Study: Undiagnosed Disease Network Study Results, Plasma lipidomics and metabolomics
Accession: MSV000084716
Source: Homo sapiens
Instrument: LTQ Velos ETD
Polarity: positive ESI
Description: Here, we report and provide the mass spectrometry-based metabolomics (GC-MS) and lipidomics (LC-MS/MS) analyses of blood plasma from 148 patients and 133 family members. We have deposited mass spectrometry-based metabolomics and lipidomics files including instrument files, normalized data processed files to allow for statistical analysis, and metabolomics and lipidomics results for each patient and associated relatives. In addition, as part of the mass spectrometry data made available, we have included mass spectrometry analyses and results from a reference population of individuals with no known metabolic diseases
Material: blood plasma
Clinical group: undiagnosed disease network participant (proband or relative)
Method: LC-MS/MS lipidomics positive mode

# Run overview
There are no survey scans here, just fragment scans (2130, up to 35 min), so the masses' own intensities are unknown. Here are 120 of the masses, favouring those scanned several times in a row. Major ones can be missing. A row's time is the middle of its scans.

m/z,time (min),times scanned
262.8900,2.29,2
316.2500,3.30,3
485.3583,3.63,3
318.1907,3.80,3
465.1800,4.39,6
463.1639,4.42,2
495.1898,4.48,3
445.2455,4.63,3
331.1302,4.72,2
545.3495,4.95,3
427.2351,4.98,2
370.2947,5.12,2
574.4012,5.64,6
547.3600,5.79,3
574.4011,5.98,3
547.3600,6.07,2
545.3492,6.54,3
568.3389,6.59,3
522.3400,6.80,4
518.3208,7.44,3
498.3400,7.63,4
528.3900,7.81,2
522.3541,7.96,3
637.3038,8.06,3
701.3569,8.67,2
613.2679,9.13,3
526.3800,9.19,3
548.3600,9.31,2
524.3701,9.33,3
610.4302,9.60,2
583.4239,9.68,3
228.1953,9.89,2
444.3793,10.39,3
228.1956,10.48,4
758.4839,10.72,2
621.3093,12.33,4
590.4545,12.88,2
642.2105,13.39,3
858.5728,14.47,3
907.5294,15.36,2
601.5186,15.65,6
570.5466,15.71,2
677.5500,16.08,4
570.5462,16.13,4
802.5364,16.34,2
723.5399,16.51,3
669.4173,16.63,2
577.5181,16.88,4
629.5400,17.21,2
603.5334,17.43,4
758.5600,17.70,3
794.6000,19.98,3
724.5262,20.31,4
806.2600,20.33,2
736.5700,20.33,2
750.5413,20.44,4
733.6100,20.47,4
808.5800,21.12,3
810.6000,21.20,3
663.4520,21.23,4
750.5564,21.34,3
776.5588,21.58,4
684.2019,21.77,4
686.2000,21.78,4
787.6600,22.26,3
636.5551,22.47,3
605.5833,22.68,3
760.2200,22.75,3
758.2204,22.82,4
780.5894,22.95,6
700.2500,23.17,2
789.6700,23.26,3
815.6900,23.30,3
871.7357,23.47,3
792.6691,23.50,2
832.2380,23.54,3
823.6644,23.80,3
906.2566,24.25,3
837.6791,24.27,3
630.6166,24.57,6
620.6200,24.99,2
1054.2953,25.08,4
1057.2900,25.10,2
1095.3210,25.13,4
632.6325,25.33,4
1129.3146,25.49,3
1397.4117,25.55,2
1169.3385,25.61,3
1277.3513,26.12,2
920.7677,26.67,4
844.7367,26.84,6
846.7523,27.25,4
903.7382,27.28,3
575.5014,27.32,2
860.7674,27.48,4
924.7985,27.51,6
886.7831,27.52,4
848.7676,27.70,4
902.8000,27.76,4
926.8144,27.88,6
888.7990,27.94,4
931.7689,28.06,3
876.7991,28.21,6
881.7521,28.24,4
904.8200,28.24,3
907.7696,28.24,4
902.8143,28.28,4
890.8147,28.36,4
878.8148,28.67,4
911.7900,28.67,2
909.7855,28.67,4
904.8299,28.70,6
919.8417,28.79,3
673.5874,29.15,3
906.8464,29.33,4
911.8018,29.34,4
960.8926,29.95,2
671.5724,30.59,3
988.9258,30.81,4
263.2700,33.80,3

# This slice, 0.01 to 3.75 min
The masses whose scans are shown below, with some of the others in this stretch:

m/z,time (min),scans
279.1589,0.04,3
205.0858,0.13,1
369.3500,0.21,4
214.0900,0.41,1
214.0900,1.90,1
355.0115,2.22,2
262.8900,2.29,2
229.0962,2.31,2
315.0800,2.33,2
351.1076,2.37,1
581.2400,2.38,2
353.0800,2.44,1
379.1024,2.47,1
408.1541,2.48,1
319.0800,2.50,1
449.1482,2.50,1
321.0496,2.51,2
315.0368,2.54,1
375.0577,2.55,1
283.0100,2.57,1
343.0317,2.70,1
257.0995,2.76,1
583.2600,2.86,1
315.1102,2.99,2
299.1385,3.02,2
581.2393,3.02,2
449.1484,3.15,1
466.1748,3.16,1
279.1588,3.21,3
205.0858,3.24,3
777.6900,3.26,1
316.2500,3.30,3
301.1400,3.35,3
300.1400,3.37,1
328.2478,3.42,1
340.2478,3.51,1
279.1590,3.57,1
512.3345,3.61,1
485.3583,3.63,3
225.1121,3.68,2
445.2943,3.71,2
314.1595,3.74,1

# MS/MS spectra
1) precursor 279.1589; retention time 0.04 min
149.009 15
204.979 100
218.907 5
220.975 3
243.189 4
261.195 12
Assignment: Composition C16H23O4+; not identified further. A better scan would help confirm this. Some main peaks are unassigned, so the spectrum may be mixed.

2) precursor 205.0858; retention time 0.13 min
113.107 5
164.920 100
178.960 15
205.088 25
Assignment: Reads as inorganic or metal-containing ion. A better scan would help confirm this.

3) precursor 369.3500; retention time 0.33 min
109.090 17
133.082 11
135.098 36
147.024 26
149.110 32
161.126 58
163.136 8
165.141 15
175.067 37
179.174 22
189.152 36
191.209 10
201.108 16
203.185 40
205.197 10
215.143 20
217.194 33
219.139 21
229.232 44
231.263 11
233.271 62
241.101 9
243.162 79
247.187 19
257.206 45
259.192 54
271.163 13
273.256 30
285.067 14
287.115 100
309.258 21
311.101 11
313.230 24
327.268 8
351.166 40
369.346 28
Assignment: Composition C27H45+; not identified further. A better scan would help confirm this. Some main peaks are unassigned, so the spectrum may be mixed.

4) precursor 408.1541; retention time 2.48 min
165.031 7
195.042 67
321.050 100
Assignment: Candidate ion formulas, none certain: C18H28NNaO6P+ 0.13. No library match.

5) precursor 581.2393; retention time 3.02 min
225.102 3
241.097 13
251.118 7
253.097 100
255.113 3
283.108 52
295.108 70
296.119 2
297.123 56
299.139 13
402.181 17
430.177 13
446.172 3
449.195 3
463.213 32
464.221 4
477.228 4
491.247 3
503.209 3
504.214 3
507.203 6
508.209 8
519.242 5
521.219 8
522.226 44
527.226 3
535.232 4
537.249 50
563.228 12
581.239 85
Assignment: Ion C33H33N4O6+, likely [M+H]+ of C33H32N4O6; structure open. Class: Tetrapyrroles and derivatives.
Assigned peaks: 241.097 C14H13N2O2+; 251.118 C16H15N2O+; 253.097 C15H13N2O2+; 283.108 C16H15N2O3+; 295.108 C17H15N2O3+; 297.123 C17H17N2O3+; 299.139 C17H19N2O3+; 402.181 C24H24N3O3+; 430.177 C25H24N3O4+; 464.221 C31H30NO3+; 507.203 C30H27N4O4+ (C3H6O2 lost); 521.219 C31H29N4O4+ (C2H4O2 lost); 535.232 C32H31N4O4+ (CH2O2 lost); 537.249 C32H33N4O4+ (CO2 lost); 563.228 C33H31N4O5+ (H2O lost); 581.239 precursor
Candidates for C33H32N4O6 [M+H]+, with the chance of each: C#CC1=C(C)C(=O)NC1=Cc1[nH]c(C=C2N=C(C=C3NC(=O)C(C=C)=C3C)C(C)=C2CCC(=O)O)c(CCC(=O)O)c1C (in silico) 0.07; C=CC1=C(C)C(=Cc2[nH]c(C=C3NC(=O)C(C=CC(=O)O)=C3C)c(C)c2C=C)N=C1C=C1NC(=O)C(CCC(=O)O)=C1C (in silico) 0.03; none of these 0.90

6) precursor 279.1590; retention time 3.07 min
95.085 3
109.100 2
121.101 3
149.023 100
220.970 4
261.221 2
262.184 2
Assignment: Ion C16H23O4+, likely [M+H]+ of C16H22O4; structure open.
Assigned peaks: 149.023 C8H5O3+

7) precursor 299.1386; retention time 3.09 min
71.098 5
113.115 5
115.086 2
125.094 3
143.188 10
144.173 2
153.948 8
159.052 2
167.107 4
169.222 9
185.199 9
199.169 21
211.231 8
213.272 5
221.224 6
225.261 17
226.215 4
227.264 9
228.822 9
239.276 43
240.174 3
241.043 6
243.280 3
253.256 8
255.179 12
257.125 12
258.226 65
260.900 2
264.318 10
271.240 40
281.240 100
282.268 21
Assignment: Ion formula probably C17H19N2O3+. A better scan would help confirm this. Some main peaks are unassigned, so the spectrum may be mixed.

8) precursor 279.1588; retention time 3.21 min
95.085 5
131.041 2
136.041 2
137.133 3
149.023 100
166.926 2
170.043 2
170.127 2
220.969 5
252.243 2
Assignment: Ion C16H23O4+, likely [M+H]+ of C16H22O4; structure open.
Assigned peaks: 95.085 C7H11+; 149.023 C8H5O3+

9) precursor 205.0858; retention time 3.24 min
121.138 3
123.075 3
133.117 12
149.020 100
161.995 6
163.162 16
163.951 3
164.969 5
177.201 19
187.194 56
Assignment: Ion formula probably C12H13O3+. A better scan would help confirm this. Some main peaks are unassigned, so the spectrum may be mixed.

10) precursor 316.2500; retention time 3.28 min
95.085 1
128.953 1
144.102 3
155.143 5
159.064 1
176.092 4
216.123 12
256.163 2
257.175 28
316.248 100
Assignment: Small ions: 155.143 C10H19O+, 144.102 C7H14NO2+. Formula: undetermined. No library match.

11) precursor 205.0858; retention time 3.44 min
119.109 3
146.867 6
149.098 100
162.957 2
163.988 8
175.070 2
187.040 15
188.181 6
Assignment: Ion formula probably C12H13O3+. A better scan would help confirm this. Some main peaks are unassigned, so the spectrum may be mixed.

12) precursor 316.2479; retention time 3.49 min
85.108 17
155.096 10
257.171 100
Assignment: Ion formula probably C17H34NO4+. Some main peaks are unassigned, so the spectrum may be mixed.

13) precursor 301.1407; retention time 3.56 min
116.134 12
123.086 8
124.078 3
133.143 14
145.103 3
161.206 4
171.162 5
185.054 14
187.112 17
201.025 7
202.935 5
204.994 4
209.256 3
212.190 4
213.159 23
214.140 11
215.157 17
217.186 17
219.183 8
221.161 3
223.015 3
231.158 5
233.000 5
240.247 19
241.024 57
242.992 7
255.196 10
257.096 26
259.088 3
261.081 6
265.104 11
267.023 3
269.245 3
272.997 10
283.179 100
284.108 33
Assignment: Composition C16H22NaO4+; not identified further. Another ion of the same compound would help confirm this. Some main peaks are unassigned, so the spectrum may be mixed.

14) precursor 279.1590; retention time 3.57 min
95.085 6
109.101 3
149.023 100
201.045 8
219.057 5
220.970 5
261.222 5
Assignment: Ion C16H23O4+, likely [M+H]+ of C16H22O4; structure open. Class: Benzene and substituted derivatives.
Assigned peaks: 95.085 C7H11+; 149.023 C8H5O3+

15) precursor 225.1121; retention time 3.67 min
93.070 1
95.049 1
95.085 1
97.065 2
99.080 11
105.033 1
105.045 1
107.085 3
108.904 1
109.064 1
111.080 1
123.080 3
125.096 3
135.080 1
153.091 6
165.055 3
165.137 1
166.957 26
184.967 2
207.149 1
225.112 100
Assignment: Composition C12H17O4+; not identified further. A better scan would help confirm this.

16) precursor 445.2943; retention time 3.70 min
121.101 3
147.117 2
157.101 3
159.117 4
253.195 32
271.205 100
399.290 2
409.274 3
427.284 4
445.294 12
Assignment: Ion C27H41O5+, likely [M+H]+ of C27H40O5; structure open.
Assigned peaks: 253.195 C19H25+; 271.205 C19H27O+; 427.284 C27H39O4+ (H2O lost); 445.294 precursor

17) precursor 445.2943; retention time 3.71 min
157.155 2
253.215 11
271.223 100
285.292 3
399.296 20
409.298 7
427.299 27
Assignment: Composition C27H41O5+; not identified further. A better scan would help confirm this. Some main peaks are unassigned, so the spectrum may be mixed.

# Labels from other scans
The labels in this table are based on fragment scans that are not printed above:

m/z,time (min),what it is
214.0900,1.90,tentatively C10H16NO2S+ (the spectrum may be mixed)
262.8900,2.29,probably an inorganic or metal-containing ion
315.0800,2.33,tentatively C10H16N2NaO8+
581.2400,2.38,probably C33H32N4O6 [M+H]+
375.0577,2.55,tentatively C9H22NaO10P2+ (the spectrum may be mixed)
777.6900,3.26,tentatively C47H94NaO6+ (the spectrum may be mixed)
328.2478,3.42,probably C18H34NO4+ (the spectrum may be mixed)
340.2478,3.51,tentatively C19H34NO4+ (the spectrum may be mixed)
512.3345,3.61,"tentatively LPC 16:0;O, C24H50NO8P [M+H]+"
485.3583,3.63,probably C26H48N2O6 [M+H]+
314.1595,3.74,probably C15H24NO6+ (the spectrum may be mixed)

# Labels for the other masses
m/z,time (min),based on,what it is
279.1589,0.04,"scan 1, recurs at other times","probably C16H23O4+ (the spectrum may be mixed) (perhaps background, or a peak's tail)"
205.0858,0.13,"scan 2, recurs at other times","probably an inorganic or metal-containing ion (perhaps background, or a peak's tail)"
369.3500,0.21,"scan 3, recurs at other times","probably C27H45+ (the spectrum may be mixed) (perhaps background, or a peak's tail)"
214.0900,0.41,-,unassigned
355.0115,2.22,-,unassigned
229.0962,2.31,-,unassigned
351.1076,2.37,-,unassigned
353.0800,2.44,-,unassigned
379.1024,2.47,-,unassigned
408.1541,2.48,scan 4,unassigned
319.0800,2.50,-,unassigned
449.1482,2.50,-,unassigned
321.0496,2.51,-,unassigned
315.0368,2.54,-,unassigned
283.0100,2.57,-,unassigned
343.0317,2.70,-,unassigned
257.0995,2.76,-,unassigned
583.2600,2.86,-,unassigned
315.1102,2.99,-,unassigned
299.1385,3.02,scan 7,tentatively C17H19N2O3+ (the spectrum may be mixed)
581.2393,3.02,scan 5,probably C33H32N4O6 [M+H]+
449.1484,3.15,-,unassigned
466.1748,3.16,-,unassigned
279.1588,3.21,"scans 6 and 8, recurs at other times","probably C16H22O4 [M+H]+ (perhaps background, or a peak's tail)"
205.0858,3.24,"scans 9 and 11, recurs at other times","tentatively C12H13O3+ (the spectrum may be mixed) (perhaps background, or a peak's tail)"
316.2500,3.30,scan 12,tentatively C17H34NO4+ (the spectrum may be mixed)
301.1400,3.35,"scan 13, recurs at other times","probably C16H22NaO4+ (the spectrum may be mixed) (perhaps background, or a peak's tail)"
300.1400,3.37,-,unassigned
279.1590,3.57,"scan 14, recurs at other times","probably C16H22O4 [M+H]+ (perhaps background, or a peak's tail)"
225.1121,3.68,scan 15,probably C12H17O4+
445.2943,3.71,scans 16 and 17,probably C27H40O5 [M+H]+